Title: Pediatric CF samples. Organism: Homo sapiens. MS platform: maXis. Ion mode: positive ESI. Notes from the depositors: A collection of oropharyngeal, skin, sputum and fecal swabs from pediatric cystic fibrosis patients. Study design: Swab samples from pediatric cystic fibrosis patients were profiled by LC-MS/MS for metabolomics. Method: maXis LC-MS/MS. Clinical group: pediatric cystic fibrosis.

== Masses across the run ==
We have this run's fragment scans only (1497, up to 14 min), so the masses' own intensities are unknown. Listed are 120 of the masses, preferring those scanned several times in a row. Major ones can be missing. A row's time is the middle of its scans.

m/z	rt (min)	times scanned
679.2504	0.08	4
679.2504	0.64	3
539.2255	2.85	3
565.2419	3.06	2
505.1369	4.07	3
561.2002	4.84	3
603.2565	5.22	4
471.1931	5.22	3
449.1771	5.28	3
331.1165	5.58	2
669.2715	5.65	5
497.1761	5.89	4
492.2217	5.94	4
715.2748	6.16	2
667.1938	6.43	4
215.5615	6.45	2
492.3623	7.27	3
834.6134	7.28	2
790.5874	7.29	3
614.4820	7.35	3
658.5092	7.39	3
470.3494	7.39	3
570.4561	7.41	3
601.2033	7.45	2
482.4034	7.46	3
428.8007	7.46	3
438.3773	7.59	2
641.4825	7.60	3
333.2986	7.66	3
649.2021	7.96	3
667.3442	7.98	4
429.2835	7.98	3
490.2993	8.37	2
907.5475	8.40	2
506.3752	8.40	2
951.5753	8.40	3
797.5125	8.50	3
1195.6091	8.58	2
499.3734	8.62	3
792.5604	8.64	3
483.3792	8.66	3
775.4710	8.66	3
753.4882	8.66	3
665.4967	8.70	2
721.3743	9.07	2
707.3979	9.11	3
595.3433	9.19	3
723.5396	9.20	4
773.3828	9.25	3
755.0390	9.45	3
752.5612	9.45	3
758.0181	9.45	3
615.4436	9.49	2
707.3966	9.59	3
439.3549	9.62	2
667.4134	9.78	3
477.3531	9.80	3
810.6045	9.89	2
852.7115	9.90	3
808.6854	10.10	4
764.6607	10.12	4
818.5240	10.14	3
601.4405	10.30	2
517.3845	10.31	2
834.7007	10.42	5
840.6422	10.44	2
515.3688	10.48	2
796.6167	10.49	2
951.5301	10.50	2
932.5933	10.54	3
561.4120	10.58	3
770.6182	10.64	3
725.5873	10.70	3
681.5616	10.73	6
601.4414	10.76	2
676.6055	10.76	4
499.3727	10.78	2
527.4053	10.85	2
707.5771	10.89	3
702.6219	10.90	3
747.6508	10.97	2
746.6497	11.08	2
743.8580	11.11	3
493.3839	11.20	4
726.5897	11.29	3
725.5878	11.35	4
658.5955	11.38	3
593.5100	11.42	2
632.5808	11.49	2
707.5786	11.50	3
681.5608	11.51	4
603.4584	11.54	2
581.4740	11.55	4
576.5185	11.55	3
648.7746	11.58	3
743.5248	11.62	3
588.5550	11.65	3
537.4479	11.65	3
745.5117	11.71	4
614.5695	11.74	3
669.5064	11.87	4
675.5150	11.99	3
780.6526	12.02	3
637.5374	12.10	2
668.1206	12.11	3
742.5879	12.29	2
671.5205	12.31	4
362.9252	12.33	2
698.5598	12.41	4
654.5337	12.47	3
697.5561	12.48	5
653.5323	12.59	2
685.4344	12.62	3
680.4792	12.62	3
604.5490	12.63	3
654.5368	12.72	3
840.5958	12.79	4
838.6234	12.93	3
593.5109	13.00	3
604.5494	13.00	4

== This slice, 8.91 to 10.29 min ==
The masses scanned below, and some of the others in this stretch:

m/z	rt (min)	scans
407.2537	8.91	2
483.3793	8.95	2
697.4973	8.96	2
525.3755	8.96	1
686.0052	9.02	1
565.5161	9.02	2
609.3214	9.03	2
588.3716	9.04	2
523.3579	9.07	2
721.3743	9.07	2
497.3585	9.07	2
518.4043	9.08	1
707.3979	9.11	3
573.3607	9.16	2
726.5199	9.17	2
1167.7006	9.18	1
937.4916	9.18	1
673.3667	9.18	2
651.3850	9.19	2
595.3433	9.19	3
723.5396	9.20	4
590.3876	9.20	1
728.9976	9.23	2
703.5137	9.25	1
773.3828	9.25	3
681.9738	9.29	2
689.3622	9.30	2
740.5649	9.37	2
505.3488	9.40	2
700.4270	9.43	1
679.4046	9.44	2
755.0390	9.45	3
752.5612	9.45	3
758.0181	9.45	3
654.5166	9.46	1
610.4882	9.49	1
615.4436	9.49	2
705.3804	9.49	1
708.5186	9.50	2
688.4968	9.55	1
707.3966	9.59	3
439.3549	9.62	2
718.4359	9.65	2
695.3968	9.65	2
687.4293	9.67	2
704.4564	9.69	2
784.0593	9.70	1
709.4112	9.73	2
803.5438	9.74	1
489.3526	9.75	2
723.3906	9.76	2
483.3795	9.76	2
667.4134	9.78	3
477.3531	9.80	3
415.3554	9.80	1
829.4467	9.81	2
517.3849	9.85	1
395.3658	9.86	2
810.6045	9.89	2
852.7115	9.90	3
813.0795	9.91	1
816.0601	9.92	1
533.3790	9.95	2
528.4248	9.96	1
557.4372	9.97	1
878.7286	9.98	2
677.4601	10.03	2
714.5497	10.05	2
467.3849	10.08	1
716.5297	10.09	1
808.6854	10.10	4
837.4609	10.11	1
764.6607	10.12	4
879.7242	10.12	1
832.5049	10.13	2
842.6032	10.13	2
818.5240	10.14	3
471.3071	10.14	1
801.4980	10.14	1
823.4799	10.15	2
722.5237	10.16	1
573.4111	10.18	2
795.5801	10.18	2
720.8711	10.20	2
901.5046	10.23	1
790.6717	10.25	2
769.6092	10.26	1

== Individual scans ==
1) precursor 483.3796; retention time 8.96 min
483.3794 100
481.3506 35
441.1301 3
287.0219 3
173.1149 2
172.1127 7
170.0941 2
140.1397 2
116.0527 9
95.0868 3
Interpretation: Best ion formula, uncertain: C30H52NaO3+. This scan alone may not settle the call.

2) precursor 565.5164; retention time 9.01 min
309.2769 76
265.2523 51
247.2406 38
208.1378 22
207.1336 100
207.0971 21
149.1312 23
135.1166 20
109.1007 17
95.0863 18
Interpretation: The ion is C36H69O4+. Confidence 0.97. Likely class: Fatty Acyls.
Annotated peaks:
- m/z 309.2769 C20H37O2+
- m/z 265.2523 C18H33O+
- m/z 247.2406 C18H31+
- m/z 149.1312 C11H17+
- m/z 135.1166 C10H15+
- m/z 109.1007 C8H13+

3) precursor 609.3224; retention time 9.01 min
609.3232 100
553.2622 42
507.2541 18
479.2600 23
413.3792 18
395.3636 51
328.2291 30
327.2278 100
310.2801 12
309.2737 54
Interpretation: Best ion formula, uncertain: C30H50NaO11+. Confidence 0.54.
Annotated peaks:
- m/z 609.3232 C30H50NaO11+ (precursor)
- m/z 553.2622 C26H42NaO11+ (loss of C4H8)
- m/z 507.2541 C25H40NaO9+
- m/z 479.2600 C24H40NaO8+
- m/z 327.2278 C20H32NaO2+

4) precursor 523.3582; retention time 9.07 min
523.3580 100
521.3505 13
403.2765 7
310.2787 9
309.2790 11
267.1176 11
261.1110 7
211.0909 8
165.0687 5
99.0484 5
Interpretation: No annotation.

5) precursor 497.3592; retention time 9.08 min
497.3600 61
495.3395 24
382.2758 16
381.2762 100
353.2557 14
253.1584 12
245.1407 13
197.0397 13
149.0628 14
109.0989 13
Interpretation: Best ion formula, uncertain: C30H50NaO4+. Confidence 0.57.
Ranked candidates for C30H50O4 [M+Na]+:
- sipholenone A, CC1=CCC2C(CCC2(C)O)C(C)(C)C1CCC1C(C)(O)CCC2OC(C)(C)C(=O)CCC21C (0.13)
- other (0.87)
Annotated peaks:
- m/z 497.3600 C30H50NaO4+ (precursor)
- m/z 381.2762 C24H38NaO2+
- m/z 253.1584 C18H21O+

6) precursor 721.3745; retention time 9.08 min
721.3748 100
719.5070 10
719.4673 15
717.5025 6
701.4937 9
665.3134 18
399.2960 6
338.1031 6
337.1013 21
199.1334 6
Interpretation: Losses from the precursor: C4H8 to 665.3134.

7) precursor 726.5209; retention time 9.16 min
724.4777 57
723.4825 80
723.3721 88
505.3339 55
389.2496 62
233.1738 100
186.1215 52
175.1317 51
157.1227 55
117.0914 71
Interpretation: By mass alone: 157.1227 C9H17O2+, 117.0914 C6H13O2+.

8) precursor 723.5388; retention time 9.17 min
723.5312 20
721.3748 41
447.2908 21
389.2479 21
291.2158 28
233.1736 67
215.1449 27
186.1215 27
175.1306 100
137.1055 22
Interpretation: Best ion formula, uncertain: C42H75O9+. Another ion of the same compound would help confirm this.

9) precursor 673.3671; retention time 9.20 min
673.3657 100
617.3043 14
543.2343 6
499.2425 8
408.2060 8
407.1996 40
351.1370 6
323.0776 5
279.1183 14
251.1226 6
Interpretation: Losses from the precursor: C4H8 to 617.3043.

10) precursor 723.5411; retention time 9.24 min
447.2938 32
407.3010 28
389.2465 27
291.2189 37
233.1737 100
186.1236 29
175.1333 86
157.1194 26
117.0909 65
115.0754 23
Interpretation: By mass alone: 117.0909 C6H13O2+, 115.0754 C6H11O2+.

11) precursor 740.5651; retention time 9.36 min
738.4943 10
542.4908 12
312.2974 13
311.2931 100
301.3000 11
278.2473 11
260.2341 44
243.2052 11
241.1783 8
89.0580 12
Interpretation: Tentatively the lipid HexCer 36:3;O3 (C42H77NO9, [M+H]+). Confidence 0.57.
Annotated peaks:
- m/z 542.4908 C36H64NO2+
- m/z 311.2931 C20H39O2+
- m/z 278.2473 C18H32NO+
- m/z 241.1783 C14H25O3+

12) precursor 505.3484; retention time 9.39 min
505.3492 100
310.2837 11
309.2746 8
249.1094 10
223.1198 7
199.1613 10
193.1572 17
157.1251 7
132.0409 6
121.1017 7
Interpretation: Best ion formula, uncertain: C28H50NaO6+.

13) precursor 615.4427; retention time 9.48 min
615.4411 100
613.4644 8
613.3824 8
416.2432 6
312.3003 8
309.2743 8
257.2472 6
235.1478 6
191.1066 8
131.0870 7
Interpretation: Best ion formula, uncertain: C32H64NaO9+. Another ion of the same compound would help confirm this.

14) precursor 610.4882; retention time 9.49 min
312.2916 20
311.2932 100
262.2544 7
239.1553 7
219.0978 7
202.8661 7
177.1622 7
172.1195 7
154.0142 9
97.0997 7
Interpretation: [M+NH4]+ of C32H64O9; a weak lead is CCCCCCCCCCCCCCCCCC(=O)OCCOCCOCCOCCOCCOCCOCCO or something close to it. Confidence 0.51. Likely class: Fatty Acyls. This scan alone may not settle the call.
Annotated peaks:
- m/z 311.2932 C20H39O2+

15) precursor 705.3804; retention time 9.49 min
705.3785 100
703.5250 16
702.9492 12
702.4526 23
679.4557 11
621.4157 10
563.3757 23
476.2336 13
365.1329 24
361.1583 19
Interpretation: Best ion formula, uncertain: C36H58NaO12+. This scan alone may not settle the call.

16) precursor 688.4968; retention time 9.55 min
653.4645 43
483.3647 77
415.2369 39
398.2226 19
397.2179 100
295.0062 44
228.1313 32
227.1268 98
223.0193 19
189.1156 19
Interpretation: The ion is C37H70NO10+. This scan alone may not settle the call.

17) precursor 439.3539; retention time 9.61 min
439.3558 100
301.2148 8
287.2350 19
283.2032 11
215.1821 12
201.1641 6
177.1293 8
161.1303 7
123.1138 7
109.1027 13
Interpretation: The ion is C30H47O2+. This scan alone may not settle the call.

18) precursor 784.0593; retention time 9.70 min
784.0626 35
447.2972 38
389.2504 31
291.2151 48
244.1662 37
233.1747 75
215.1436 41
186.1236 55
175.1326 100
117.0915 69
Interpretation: By mass alone: 117.0915 C6H13O2+.

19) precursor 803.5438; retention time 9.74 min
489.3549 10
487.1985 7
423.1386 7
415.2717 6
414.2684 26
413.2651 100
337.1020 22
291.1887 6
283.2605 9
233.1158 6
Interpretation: Best ion formula, uncertain: C48H76NaO8+. Confidence 0.57.
Annotated peaks:
- m/z 413.2651 C24H38NaO4+
- m/z 337.1020 C18H18NaO5+
- m/z 233.1158 C14H17O3+

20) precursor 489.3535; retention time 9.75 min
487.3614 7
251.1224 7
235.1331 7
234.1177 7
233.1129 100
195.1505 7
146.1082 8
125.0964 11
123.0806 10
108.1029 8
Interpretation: Likely formula C28H50O5 ([M+Na]+, ion C28H50NaO5+). This scan alone may not settle the call. Confidence 0.84.
Annotated peaks:
- m/z 235.1331 C14H19O3+
- m/z 233.1129 C12H18NaO3+
- m/z 125.0964 C8H13O+
- m/z 123.0806 C8H11O+

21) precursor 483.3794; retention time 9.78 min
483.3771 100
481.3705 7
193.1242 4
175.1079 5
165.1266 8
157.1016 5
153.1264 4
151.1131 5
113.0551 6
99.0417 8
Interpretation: Best ion formula, uncertain: C30H52NaO3+. This scan alone may not settle the call.

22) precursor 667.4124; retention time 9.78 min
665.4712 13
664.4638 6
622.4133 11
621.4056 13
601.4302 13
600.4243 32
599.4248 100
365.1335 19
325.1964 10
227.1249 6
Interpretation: Best ion formula, uncertain: C38H60NaO8+. This scan alone may not settle the call. Confidence 0.70.
Annotated peaks:
- m/z 365.1335 C20H22NaO5+
- m/z 325.1964 C16H30NaO5+
- m/z 227.1249 C10H20NaO4+

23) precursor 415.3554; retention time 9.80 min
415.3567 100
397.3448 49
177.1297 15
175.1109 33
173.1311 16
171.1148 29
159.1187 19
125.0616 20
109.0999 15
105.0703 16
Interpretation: The ion is C28H47O2+.

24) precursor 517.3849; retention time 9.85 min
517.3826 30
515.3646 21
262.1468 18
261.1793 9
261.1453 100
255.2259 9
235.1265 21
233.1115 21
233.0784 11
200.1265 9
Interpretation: Likely formula C30H54O5 ([M+Na]+, ion C30H54NaO5+). This scan alone may not settle the call. Confidence 0.92.
Annotated peaks:
- m/z 517.3826 C30H54NaO5+ (precursor)
- m/z 261.1453 C14H22NaO3+
- m/z 233.0784 C11H14NaO4+

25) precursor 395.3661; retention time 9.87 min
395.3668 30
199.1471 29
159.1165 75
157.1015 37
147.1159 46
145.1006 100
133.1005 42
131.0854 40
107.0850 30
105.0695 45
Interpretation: Likely formula C29H50O2 ([M+H-2H2O]+, ion C29H47+). Confidence 0.86. Likely class: Steroids and steroid derivatives.
Annotated peaks:
- m/z 395.3668 C29H47+ (precursor)
- m/z 199.1471 C15H19+
- m/z 159.1165 C12H15+
- m/z 157.1015 C12H13+
- m/z 147.1159 C11H15+
- m/z 145.1006 C11H13+
- m/z 133.1005 C10H13+
- m/z 131.0854 C10H11+
- m/z 107.0850 C8H11+
- m/z 105.0695 C8H9+

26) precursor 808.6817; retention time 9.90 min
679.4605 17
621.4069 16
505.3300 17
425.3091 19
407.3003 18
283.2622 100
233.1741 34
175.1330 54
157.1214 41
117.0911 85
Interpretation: [M+NH4]+ of C45H90O10; a weak lead is CCCCCCCCCCCCCCCC(=O)OCCOCCOCCOCCOCCOCCOCCOCCOCCCCCCCCCCCCC or something close to it. This scan alone may not settle the call. Confidence 0.58.
Annotated peaks:
- m/z 425.3091 C21H45O8+
- m/z 407.3003 C21H43O7+
- m/z 283.2622 C18H35O2+
- m/z 233.1741 C12H25O4+
- m/z 175.1330 C9H19O3+
- m/z 157.1214 C9H17O2+
- m/z 117.0911 C6H13O2+

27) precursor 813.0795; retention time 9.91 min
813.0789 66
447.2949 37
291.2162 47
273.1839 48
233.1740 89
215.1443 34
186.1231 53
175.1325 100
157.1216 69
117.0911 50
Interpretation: By mass alone: 117.0911 C6H13O2+.

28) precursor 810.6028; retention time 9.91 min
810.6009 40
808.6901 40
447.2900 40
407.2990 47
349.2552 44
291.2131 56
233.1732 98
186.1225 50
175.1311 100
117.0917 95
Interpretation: Best ion formula, uncertain: C46H85NO8P+. This scan alone may not settle the call.

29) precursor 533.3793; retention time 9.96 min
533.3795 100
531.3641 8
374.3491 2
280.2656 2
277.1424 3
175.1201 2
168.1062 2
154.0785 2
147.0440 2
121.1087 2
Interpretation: Best ion formula, uncertain: C30H54NaO6+. Another ion of the same compound would help confirm this.

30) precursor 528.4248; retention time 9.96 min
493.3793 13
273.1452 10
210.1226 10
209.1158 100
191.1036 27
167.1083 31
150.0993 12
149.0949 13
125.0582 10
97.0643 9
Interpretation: Likely formula C30H54O6 ([M+NH4]+, ion C30H58NO6+). This scan alone may not settle the call. Confidence 0.76.
Annotated peaks:
- m/z 209.1158 C12H17O3+
- m/z 149.0949 C10H13O+
- m/z 97.0643 C6H9O+

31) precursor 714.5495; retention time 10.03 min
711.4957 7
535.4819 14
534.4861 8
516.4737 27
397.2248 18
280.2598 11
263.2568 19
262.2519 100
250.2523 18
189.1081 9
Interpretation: Likely formula C40H75NO9 ([M+H]+, ion C40H76NO9+). Confidence 0.96. Likely class: Sphingolipids.
Annotated peaks:
- m/z 534.4861 C34H64NO3+
- m/z 262.2519 C18H32N+
- m/z 250.2523 C17H32N+

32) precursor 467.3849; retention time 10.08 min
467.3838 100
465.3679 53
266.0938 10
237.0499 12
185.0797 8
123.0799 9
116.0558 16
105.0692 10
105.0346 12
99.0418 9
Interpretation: Best ion formula, uncertain: C30H52NaO2+. This scan alone may not settle the call.

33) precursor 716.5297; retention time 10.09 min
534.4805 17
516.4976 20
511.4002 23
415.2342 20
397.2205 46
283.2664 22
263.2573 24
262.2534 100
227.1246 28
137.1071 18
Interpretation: Best ion formula, uncertain: C39H74NO10+. This scan alone may not settle the call.

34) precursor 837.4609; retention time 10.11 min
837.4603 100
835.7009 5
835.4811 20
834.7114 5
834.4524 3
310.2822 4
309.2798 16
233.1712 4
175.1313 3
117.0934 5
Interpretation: No annotation.

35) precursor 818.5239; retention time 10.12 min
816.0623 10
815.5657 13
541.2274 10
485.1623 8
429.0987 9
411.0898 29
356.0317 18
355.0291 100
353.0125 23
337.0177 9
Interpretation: Best ion formula, uncertain: C42H76NO14+. Another ion of the same compound would help confirm this. Confidence 0.83.
Annotated peaks:
- m/z 411.0898 C18H19O11+
- m/z 355.0291 C14H11O11+
- m/z 353.0125 C14H9O11+
- m/z 337.0177 C14H9O10+

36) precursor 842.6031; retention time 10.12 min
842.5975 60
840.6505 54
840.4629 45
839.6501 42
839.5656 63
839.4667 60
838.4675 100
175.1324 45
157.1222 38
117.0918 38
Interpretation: By mass alone: 157.1222 C9H17O2+.

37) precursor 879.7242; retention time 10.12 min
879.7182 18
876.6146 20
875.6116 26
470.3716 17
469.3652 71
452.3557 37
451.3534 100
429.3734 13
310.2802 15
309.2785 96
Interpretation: Not annotated.

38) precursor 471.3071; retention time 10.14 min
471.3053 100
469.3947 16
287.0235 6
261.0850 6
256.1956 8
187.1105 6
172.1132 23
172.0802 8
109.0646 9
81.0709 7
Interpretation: Best ion formula, uncertain: C27H44NaO5+. Another ion of the same compound would help confirm this.

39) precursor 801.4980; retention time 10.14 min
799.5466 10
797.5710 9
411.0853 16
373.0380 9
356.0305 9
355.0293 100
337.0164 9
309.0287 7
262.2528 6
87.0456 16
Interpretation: Best ion formula, uncertain: C42H73O14+. This scan alone may not settle the call. Confidence 0.83.
Annotated peaks:
- m/z 373.0380 C14H13O12+
- m/z 355.0293 C14H11O11+
- m/z 337.0164 C14H9O10+

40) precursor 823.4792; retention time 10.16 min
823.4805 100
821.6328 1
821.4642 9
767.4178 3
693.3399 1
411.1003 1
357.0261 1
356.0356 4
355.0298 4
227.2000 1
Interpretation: Best ion formula, uncertain: C42H72NaO14+. This scan alone may not settle the call. Confidence 0.85.
Annotated peaks:
- m/z 823.4805 C42H72NaO14+ (precursor)
- m/z 767.4178 C38H64NaO14+ (loss of C4H8)
- m/z 357.0261 C8H14NaO14+
- m/z 355.0298 C14H11O11+
- m/z 227.2000 C14H27O2+

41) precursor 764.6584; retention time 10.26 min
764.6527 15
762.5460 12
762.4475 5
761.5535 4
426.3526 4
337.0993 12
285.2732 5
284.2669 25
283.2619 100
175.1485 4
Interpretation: Best ion formula, uncertain: C43H90NO9+. Confidence 0.74.
Ranked candidates for C43H86O9 [M+NH4]+:
- CCCCCCCCCCCCCCCC(=O)OCCOCCOCCOCCOCCOCCOCCOCCCCCCCCCCCCC (0.54)
- other (0.46)
Annotated peaks:
- m/z 764.6527 C43H90NO9+ (precursor)
- m/z 283.2619 C18H35O2+
- m/z 175.1485 C13H19+

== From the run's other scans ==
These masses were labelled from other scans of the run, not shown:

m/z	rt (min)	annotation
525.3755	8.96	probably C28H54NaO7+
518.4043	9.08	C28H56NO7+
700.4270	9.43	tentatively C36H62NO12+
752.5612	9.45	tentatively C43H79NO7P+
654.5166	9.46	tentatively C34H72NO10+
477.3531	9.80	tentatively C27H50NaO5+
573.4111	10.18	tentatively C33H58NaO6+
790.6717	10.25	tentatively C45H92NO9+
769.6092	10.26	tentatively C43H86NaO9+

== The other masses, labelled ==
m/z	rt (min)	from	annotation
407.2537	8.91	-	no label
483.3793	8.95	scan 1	tentatively C30H52NaO3+
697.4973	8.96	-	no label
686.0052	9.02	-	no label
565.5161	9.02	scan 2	C36H69O4+
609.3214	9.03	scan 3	tentatively C30H50NaO11+
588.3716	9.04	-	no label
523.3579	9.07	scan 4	no label
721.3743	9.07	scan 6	no label
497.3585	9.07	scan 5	tentatively C30H50NaO4+
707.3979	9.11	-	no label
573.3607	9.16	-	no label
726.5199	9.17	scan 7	no label
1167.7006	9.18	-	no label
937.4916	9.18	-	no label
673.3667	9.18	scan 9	no label
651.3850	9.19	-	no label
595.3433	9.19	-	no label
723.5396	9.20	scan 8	tentatively C42H75O9+
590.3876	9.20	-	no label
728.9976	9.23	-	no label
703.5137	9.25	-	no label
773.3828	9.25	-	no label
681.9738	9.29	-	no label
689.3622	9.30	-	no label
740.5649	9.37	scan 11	tentatively HexCer 36:3;O3, C42H77NO9 [M+H]+
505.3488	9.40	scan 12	tentatively C28H50NaO6+
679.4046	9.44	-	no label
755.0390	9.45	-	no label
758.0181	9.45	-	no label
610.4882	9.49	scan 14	tentatively CCCCCCCCCCCCCCCCCC(=O)OCCOCCOCCOCCOCCOCCOCCO or an isomer, C32H64O9 [M+NH4]+, usually a lab contaminant
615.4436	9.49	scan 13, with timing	probably [M+Na]+ of the molecule that gives 610.4882 (tentatively CCCCCCCCCCCCCCCCCC(=O)OCCOCCOCCOCCOCCOCCOCCO or an isomer), usually a lab contaminant
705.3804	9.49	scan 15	tentatively C36H58NaO12+
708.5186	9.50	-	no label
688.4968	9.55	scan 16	probably C37H70NO10+
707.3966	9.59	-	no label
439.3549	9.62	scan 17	probably C30H47O2+
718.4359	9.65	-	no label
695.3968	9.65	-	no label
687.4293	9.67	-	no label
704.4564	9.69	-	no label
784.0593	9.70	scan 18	no label
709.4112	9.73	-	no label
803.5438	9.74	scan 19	tentatively C48H76NaO8+
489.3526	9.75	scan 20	probably C28H50O5 [M+Na]+
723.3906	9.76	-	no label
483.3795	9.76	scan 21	tentatively C30H52NaO3+
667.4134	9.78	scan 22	tentatively C38H60NaO8+
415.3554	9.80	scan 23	probably C28H47O2+
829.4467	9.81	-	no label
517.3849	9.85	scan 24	probably C30H54O5 [M+Na]+
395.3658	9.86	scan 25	probably C29H50O2 [M+H-2H2O]+
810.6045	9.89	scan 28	tentatively C46H85NO8P+
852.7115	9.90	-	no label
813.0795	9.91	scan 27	no label
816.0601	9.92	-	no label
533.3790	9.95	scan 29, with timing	probably [M+Na]+ of the molecule that gives 528.4248 (C30H54O6)
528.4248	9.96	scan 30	probably C30H54O6 [M+NH4]+
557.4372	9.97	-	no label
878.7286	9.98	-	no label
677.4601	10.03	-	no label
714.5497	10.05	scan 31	probably C40H75NO9 [M+H]+
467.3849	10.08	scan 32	tentatively C30H52NaO2+
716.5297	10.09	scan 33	tentatively C39H74NO10+
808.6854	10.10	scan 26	tentatively CCCCCCCCCCCCCCCC(=O)OCCOCCOCCOCCOCCOCCOCCOCCOCCCCCCCCCCCCC or an isomer, C45H90O10 [M+NH4]+, usually a lab contaminant
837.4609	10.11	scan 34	no label
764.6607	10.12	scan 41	tentatively C43H90NO9+
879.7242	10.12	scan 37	no label
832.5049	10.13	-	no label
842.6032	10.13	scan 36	no label
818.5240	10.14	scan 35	tentatively C42H76NO14+
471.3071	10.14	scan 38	tentatively C27H44NaO5+
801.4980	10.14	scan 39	tentatively C42H73O14+
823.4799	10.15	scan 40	tentatively C42H72NaO14+
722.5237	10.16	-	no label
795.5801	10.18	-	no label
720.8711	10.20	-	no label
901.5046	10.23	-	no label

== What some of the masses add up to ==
- At 9.49 min, 2 masses probably come from one molecule, tentatively CCCCCCCCCCCCCCCCCC(=O)OCCOCCOCCOCCOCCOCCOCCO or an isomer (C32H64O9), usually a lab contaminant: 610.4882 [M+NH4]+ and 615.4436 [M+Na]+.
- At 9.96 min, 2 masses probably come from one molecule, C30H54O6: 528.4248 [M+NH4]+ and 533.3790 [M+Na]+.